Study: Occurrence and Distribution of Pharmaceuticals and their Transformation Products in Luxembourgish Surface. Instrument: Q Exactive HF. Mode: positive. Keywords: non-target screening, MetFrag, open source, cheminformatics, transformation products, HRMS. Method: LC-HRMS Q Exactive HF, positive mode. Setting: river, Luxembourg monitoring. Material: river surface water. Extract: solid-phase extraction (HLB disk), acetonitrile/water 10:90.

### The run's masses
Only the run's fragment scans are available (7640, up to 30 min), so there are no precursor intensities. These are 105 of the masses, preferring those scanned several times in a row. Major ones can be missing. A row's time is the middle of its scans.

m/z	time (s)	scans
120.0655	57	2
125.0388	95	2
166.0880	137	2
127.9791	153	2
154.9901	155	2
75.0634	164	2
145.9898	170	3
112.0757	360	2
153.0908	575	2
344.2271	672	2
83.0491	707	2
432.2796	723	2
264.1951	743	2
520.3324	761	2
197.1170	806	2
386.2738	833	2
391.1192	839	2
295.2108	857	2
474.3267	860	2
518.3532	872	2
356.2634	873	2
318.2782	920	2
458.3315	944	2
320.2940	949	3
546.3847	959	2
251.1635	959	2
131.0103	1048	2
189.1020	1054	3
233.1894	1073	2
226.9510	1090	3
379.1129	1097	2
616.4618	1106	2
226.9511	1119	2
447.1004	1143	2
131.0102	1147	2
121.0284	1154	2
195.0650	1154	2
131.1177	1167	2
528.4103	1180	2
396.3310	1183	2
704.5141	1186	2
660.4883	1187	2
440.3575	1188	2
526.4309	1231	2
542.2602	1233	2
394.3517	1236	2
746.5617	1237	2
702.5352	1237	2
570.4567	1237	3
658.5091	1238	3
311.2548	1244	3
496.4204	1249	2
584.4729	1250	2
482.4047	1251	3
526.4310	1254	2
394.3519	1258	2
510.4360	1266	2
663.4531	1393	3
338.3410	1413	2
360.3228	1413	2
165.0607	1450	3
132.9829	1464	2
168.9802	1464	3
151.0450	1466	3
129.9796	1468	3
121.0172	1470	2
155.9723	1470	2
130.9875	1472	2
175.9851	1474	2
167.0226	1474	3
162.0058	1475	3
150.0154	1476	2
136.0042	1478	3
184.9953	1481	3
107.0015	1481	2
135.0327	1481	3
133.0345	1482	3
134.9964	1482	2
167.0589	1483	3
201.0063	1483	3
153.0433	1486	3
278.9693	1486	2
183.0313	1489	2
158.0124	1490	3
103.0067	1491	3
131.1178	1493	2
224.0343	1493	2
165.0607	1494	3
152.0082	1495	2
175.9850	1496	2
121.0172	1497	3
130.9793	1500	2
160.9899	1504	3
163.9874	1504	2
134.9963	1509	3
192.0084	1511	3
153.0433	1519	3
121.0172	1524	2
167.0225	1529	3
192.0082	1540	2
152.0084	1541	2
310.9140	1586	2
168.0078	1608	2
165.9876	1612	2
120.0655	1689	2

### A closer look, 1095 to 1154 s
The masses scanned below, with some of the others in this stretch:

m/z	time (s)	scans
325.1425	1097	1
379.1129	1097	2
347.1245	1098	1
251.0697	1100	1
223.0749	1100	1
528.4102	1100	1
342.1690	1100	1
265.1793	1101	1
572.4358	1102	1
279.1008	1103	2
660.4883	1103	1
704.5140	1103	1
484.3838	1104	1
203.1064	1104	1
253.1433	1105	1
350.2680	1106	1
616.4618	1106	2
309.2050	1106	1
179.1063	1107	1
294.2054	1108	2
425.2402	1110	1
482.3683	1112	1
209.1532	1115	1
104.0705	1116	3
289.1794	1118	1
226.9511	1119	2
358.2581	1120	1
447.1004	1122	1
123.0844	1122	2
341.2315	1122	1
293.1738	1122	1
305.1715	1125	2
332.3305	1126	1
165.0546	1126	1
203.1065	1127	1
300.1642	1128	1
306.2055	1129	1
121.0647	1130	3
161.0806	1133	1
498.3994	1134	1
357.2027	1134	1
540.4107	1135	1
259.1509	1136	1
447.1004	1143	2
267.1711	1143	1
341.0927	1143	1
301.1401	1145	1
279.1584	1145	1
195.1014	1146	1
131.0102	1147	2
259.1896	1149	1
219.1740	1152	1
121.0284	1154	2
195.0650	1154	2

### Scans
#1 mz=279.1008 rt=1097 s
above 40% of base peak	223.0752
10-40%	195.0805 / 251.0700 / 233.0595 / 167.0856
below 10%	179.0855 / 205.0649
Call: Ion C18H15O3+, likely [M+H]+ of C18H14O3; structure open.
Candidates for C18H14O3 [M+H]+, with the chance of each: 2-ethoxy-3-phenylnaphthalene-1,4-dione, CCOC1=C(c2ccccc2)C(=O)c2ccccc2C1=O: 0.34; 2-ethoxy-6-phenylnaphthalene-1,4-dione, CCOC1=CC(=O)c2cc(-c3ccccc3)ccc2C1=O: 0.12; 2-(4-ethoxyphenyl)naphthalene-1,4-dione, CCOc1ccc(C2=CC(=O)c3ccccc3C2=O)cc1: 0.05; 2-ethoxy-5-phenylnaphthalene-1,4-dione, CCOC1=CC(=O)c2c(cccc2-c2ccccc2)C1=O: 0.03; other: 0.46
Peak assignments: 251.0700 C16H11O3+; 233.0595 C16H9O2+; 223.0752 C15H11O2+; 195.0805 C14H11O+; 179.0855 C14H11+; 167.0856 C13H11+

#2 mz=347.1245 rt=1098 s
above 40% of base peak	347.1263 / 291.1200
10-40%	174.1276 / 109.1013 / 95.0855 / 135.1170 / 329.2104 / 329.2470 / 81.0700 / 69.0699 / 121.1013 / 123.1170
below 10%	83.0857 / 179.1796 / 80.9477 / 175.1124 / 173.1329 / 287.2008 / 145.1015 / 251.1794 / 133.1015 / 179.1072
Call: Ion formula C20H20NaO4+; adduct and structure open. This ion alone may not settle the call.

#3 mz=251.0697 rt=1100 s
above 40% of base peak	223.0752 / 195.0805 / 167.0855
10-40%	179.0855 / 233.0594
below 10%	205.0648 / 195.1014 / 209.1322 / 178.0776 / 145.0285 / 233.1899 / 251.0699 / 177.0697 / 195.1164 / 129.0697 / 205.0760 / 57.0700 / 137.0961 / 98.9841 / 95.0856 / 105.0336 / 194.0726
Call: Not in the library, but it fragments like 1-Hydroxyanthraquinone (O=C1c2ccccc2C(=O)c2c(O)cccc21) offset by +26.0157 = +C2H2. Ion C16H11O3+, neutral C16H10O3. The scaffold is a hypothesis.
Peak assignments: 251.0699 precursor; 233.0594 C16H9O2+; 223.0752 C15H11O2+; 205.0648 C15H9O+; 195.0805 C14H11O+; 179.0855 C14H11+; 177.0697 C14H9+; 167.0855 C13H11+; 105.0336 C7H5O+

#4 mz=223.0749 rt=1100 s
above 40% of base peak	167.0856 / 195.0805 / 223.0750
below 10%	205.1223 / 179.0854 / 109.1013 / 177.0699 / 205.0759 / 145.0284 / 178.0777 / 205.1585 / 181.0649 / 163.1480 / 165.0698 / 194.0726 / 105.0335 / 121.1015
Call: Ion formula C15H11O2+; adduct and structure open.
Peak assignments: 223.0750 precursor; 195.0805 C14H11O+; 179.0854 C14H11+; 177.0699 C14H9+; 167.0856 C13H11+; 145.0284 C9H5O2+

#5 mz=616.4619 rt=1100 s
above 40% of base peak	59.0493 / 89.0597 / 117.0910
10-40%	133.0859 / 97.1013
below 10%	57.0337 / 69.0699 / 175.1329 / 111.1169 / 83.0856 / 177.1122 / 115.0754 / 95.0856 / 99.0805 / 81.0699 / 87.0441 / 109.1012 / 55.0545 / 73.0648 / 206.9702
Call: Likely PPG (10), CC(O)COC(C)COC(C)COC(C)COC(C)COC(C)COC(C)COC(C)COC(C)COC(C)CO (C30H62O11, [M+NH4]+). Class: Organooxygen compounds.
Candidates for C30H62O11 [M+NH4]+, with the chance of each: PPG (10), CC(O)COC(C)COC(C)COC(C)COC(C)COC(C)COC(C)COC(C)COC(C)COC(C)CO: 0.75; CC(O)COC(C)COC(C)COC(C)COC(C)COCC(C)OCC(C)OCC(C)OCC(C)OCC(C)O: 0.06; other: 0.19
Peak assignments: 177.1122 C8H17O4+; 175.1329 C9H19O3+; 133.0859 C6H13O3+; 117.0910 C6H13O2+; 115.0754 C6H11O2+; 111.1169 C8H15+; 99.0805 C6H11O+; 97.1013 C7H13+; 95.0856 C7H11+; 89.0597 C4H9O2+; 83.0856 C6H11+; 69.0699 C5H9+; 59.0493 C3H7O+; 57.0337 C3H5O+

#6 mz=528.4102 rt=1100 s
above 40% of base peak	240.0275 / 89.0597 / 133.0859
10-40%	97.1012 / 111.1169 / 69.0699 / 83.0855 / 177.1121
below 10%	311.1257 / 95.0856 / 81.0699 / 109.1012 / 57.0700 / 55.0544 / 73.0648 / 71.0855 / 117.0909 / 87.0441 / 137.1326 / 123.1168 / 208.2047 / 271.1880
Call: Ion formula C26H58NO9+; adduct and structure open. Class: Organooxygen compounds.
Peak assignments: 177.1121 C8H17O4+; 133.0859 C6H13O3+; 111.1169 C8H15+; 97.1012 C7H13+; 95.0856 C7H11+; 89.0597 C4H9O2+; 83.0855 C6H11+; 81.0699 C6H9+; 69.0699 C5H9+

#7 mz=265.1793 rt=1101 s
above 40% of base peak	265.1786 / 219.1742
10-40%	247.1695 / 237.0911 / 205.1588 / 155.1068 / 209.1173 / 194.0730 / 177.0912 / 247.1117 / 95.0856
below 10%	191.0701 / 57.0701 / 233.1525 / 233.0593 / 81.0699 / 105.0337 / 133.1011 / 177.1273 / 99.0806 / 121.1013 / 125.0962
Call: Ion formula C16H25O3+; adduct and structure open.
Peak assignments: 265.1786 precursor; 247.1695 C16H23O2+; 233.1525 C15H21O2+; 219.1742 C15H23O+; 209.1173 C12H17O3+; 205.1588 C14H21O+; 177.1273 C12H17O+; 177.0912 C11H13O2+; 155.1068 C9H15O2+; 133.1011 C10H13+; 125.0962 C8H13O+; 121.1013 C9H13+; 105.0337 C7H5O+; 99.0806 C6H11O+; 95.0856 C7H11+; 81.0699 C6H9+; 57.0701 C4H9+

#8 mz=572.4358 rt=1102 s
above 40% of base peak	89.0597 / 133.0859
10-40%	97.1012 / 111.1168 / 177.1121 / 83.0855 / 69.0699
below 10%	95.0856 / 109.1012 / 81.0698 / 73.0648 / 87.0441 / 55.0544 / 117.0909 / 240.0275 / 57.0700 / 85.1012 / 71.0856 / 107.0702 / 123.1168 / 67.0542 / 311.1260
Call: Ion C28H62NO10+, likely [M+NH4]+ of C28H58O10; structure open.
Candidates for C28H58O10 [M+NH4]+, with the chance of each: CCCCCCCCCCC(O)COCCOCCOCCOCCOCCOCCOCCOCCO: 0.19; OCCCCCCCCCCCCOCCOCCOCCOCCOCCOCCOCCOCCO (in silico): 0.11; other: 0.70
Peak assignments: 177.1121 C8H17O4+; 133.0859 C6H13O3+; 111.1168 C8H15+; 109.1012 C8H13+; 97.1012 C7H13+; 95.0856 C7H11+; 89.0597 C4H9O2+; 87.0441 C4H7O2+; 83.0855 C6H11+; 81.0698 C6H9+; 73.0648 C4H9O+; 69.0699 C5H9+; 55.0544 C4H7+

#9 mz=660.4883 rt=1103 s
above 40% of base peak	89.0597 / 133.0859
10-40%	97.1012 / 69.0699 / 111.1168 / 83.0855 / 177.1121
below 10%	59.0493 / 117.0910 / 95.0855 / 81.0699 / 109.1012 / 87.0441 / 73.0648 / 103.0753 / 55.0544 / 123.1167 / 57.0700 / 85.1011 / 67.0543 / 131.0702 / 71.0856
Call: Tentatively CCCCCCCCCCOCCOCCOCCOCCOCCOCCOCCOCCOCCOCCOCCO or a related isomer (C32H66O12, [M+NH4]+). Class: Organooxygen compounds.
Peak assignments: 177.1121 C8H17O4+; 133.0859 C6H13O3+; 117.0910 C6H13O2+; 111.1168 C8H15+; 109.1012 C8H13+; 103.0753 C5H11O2+; 97.1012 C7H13+; 95.0855 C7H11+; 89.0597 C4H9O2+; 87.0441 C4H7O2+; 83.0855 C6H11+; 81.0699 C6H9+; 73.0648 C4H9O+; 69.0699 C5H9+; 59.0493 C3H7O+

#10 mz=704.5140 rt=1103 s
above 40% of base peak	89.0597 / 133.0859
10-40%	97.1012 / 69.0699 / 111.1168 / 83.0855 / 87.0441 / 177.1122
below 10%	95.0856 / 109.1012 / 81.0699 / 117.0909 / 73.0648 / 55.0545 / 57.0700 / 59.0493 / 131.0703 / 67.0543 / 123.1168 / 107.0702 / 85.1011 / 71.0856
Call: Ion C34H74NO13+, likely [M+NH4]+ of C34H70O13; structure open.
Candidates for C34H70O13 [M+NH4]+, with the chance of each: CCCCCCCCCCC(O)COCCOCCOCCOCCOCCOCCOCCOCCOCCOCCOCCO: 0.08; OCCCCCCCCCCCCOCCOCCOCCOCCOCCOCCOCCOCCOCCOCCOCCO (in silico): 0.06; other: 0.86
Peak assignments: 177.1122 C8H17O4+; 133.0859 C6H13O3+; 117.0909 C6H13O2+; 111.1168 C8H15+; 109.1012 C8H13+; 97.1012 C7H13+; 95.0856 C7H11+; 89.0597 C4H9O2+; 87.0441 C4H7O2+; 83.0855 C6H11+; 81.0699 C6H9+; 73.0648 C4H9O+; 69.0699 C5H9+

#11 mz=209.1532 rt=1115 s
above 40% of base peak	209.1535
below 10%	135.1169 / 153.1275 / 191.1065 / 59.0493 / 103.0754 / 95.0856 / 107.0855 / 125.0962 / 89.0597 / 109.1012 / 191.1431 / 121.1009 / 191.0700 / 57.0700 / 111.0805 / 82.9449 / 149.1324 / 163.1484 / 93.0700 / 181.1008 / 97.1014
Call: Ion C13H21O2+, likely [M+H]+ of C13H20O2; structure open.
Peak assignments: 209.1535 precursor; 191.1431 C13H19O+; 163.1484 C12H19+; 153.1275 C10H17O+; 149.1324 C11H17+; 135.1169 C10H15+; 125.0962 C8H13O+; 121.1009 C9H13+; 111.0805 C7H11O+; 109.1012 C8H13+; 107.0855 C8H11+; 103.0754 C5H11O2+; 97.1014 C7H13+; 95.0856 C7H11+; 93.0700 C7H9+; 59.0493 C3H7O+; 57.0700 C4H9+

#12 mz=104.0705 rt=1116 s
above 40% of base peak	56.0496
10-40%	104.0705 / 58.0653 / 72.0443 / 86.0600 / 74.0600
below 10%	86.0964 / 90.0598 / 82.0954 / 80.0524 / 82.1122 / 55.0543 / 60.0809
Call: Ion C4H10NO2+, likely [M+H]+ of C4H9NO2; structure open.
Peak assignments: 104.0705 precursor; 86.0600 C4H8NO+; 74.0600 C3H8NO+; 72.0443 C3H6NO+; 60.0809 C3H10N+; 58.0653 C3H8N+; 56.0496 C3H6N+

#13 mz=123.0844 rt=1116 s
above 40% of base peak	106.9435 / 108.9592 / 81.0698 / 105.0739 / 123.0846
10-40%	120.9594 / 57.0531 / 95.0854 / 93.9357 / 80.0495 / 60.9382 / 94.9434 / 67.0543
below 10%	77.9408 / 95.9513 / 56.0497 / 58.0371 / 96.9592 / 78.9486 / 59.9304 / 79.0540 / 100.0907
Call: Neutral losses: H2O to 105.0739. No confident formula. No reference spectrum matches.

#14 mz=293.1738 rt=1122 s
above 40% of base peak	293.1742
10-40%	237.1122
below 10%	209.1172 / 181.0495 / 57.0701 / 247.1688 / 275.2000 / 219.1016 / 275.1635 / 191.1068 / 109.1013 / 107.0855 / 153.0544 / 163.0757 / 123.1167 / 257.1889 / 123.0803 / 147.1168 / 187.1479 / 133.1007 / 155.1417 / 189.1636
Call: Ion C17H25O4+, likely [M+H]+ of C17H24O4; structure open. This scan alone may not settle the call.
Peak assignments: 293.1742 precursor; 275.1635 C17H23O3+; 247.1688 C16H23O2+; 237.1122 C13H17O4+; 219.1016 C13H15O3+; 209.1172 C12H17O3+; 191.1068 C12H15O2+; 189.1636 C14H21+; 187.1479 C14H19+; 181.0495 C9H9O4+; 163.0757 C10H11O2+; 153.0544 C8H9O3+; 147.1168 C11H15+; 133.1007 C10H13+; 123.1167 C9H15+; 123.0803 C8H11O+; 109.1013 C8H13+; 107.0855 C8H11+; 57.0701 C4H9+

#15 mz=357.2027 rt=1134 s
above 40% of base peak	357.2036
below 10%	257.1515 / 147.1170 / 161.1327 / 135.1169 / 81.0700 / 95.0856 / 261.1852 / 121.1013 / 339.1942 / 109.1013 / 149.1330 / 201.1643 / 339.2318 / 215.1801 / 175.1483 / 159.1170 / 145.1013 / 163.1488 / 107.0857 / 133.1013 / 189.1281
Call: Ion formula probably C20H30NaO4+.
Peak assignments: 357.2036 precursor; 339.1942 C20H28NaO3+; 261.1852 C17H25O2+; 257.1515 C15H22NaO2+; 215.1801 C16H23+; 201.1643 C15H21+; 189.1281 C13H17O+; 175.1483 C13H19+; 163.1488 C12H19+; 161.1327 C12H17+; 159.1170 C12H15+; 149.1330 C11H17+; 147.1170 C11H15+; 145.1013 C11H13+; 135.1169 C10H15+; 133.1013 C10H13+; 121.1013 C9H13+; 109.1013 C8H13+; 107.0857 C8H11+; 95.0856 C7H11+; 81.0700 C6H9+

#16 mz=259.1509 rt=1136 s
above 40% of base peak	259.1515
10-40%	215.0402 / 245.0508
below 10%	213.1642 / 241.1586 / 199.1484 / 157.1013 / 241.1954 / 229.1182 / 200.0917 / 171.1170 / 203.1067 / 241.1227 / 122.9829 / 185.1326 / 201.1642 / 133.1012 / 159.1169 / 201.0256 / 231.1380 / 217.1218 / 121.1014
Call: Fragments with one fitting formula: 171.1170 C13H15+, 159.1169 C12H15+, 157.1013 C12H13+, 133.1012 C10H13+, 121.1014 C9H13+. No confident formula. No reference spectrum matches.

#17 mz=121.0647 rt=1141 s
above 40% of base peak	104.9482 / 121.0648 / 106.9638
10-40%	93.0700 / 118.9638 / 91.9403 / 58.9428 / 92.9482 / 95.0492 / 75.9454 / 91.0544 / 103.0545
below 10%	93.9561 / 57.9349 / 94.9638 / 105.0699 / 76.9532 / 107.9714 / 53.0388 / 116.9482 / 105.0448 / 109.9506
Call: Ion formula probably C8H9O+. Some main peaks are unassigned, so the spectrum may be mixed.

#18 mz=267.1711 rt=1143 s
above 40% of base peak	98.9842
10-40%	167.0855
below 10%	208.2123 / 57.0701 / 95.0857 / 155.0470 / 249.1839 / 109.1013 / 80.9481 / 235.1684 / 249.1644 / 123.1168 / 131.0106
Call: Likely Tributyl phosphate, CCCCOP(=O)(OCCCC)OCCCC (C12H27O4P, [M+H]+). Class: Organic phosphoric acids and derivatives.
Candidates for C12H27O4P [M+H]+, with the chance of each: Tributyl phosphate, CCCCOP(=O)(OCCCC)OCCCC: 0.78; other: 0.22
Peak assignments: 98.9842 H4O4P+; 95.0857 C7H11+; 57.0701 C4H9+

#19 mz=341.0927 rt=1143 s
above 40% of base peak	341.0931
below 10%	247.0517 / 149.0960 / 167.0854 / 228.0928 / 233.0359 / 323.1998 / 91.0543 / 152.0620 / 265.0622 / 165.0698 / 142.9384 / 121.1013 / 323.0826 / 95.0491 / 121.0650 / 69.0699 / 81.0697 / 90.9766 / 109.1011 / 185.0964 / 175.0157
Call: Ion C19H18O4P+, likely [M+H]+ of C19H17O4P; structure open.
Peak assignments: 341.0931 precursor; 323.0826 C19H16O3P+; 265.0622 C13H14O4P+; 247.0517 C13H12O3P+; 233.0359 C12H10O3P+; 228.0928 C18H12+•; 185.0964 C13H13O+; 175.0157 C6H8O4P+; 167.0854 C13H11+; 165.0698 C13H9+; 152.0620 C12H8+•; 149.0960 C10H13O+; 121.1013 C9H13+; 121.0650 C8H9O+; 95.0491 C6H7O+; 91.0543 C7H7+; 81.0697 C6H9+; 69.0699 C5H9+

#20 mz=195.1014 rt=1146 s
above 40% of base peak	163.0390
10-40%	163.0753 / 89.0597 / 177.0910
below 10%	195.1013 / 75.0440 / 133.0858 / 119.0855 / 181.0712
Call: Ion C11H15O3+, likely [M+H]+ of C11H14O3; structure open. Some main peaks are unassigned, so the spectrum may be mixed.

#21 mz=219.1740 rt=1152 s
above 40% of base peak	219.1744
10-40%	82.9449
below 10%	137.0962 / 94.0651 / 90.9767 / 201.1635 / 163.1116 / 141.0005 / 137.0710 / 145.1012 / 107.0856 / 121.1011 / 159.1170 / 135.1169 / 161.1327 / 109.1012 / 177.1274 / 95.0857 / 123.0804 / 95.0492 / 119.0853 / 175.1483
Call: Ion formula C15H23O+; adduct and structure open.
Peak assignments: 219.1744 precursor; 201.1635 C15H21+; 177.1274 C12H17O+; 175.1483 C13H19+; 163.1116 C11H15O+; 161.1327 C12H17+; 159.1170 C12H15+; 145.1012 C11H13+; 137.0962 C9H13O+; 135.1169 C10H15+; 123.0804 C8H11O+; 121.1011 C9H13+; 119.0853 C9H11+; 109.1012 C8H13+; 107.0856 C8H11+; 95.0857 C7H11+; 95.0492 C6H7O+

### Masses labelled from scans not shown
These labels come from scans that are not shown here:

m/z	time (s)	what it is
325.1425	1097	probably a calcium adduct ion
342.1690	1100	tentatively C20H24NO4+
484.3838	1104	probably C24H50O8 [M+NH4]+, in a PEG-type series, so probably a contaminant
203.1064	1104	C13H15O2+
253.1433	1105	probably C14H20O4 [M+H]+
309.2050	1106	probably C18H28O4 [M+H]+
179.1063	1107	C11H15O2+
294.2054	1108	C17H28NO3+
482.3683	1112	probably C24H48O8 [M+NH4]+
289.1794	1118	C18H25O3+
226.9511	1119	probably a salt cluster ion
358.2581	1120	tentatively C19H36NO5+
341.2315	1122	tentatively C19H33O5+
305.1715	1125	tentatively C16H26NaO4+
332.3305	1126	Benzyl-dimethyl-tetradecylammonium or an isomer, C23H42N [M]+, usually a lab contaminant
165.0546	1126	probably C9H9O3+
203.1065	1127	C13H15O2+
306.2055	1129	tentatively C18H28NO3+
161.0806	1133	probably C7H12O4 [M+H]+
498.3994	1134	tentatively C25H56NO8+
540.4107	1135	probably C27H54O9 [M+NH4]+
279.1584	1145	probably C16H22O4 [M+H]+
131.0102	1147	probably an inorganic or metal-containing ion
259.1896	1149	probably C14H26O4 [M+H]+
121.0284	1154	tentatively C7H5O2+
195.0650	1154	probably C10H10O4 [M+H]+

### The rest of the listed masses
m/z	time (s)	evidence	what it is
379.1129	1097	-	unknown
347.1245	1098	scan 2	probably C20H20NaO4+
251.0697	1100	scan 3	C16H11O3+
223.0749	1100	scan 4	C15H11O2+
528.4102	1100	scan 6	C26H58NO9+, in a PEG-type series, so probably a contaminant
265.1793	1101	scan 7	C16H25O3+
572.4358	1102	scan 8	probably C28H58O10 [M+NH4]+, in a PEG-type series, so probably a contaminant
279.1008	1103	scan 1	probably C18H14O3 [M+H]+
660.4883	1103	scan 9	tentatively CCCCCCCCCCOCCOCCOCCOCCOCCOCCOCCOCCOCCOCCOCCO or an isomer, C32H66O12 [M+NH4]+, usually a lab contaminant
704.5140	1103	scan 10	probably C34H70O13 [M+NH4]+, in a PEG-type series, so probably a contaminant
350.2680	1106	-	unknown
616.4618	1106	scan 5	likely PPG (10), C30H62O11 [M+NH4]+, usually a lab contaminant
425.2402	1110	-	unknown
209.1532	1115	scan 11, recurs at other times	probably C13H20O2 [M+H]+ (perhaps background, or a peak's tail)
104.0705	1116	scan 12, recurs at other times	probably C4H9NO2 [M+H]+ (perhaps background, or a peak's tail)
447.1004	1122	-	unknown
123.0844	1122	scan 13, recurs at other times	unknown (perhaps background, or a peak's tail)
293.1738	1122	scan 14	probably C17H24O4 [M+H]+
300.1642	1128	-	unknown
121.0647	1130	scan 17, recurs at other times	tentatively C8H9O+ (the spectrum may be mixed) (perhaps background, or a peak's tail)
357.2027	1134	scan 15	tentatively C20H30NaO4+
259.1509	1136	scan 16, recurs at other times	unknown (perhaps background, or a peak's tail)
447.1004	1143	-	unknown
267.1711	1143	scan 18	likely Tributyl phosphate, C12H27O4P [M+H]+, usually a lab contaminant
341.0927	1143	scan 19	probably C19H17O4P [M+H]+
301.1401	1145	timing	probably [M+Na]+ of the molecule that gives 279.1584 (C16H22O4)
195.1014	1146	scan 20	probably C11H14O3 [M+H]+ (the spectrum may be mixed)
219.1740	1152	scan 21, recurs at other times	C15H23O+ (perhaps background, or a peak's tail)

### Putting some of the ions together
- At 1145 s, 2 masses probably come from one molecule, C16H22O4: 279.1584 [M+H]+ and 301.1401 [M+Na]+.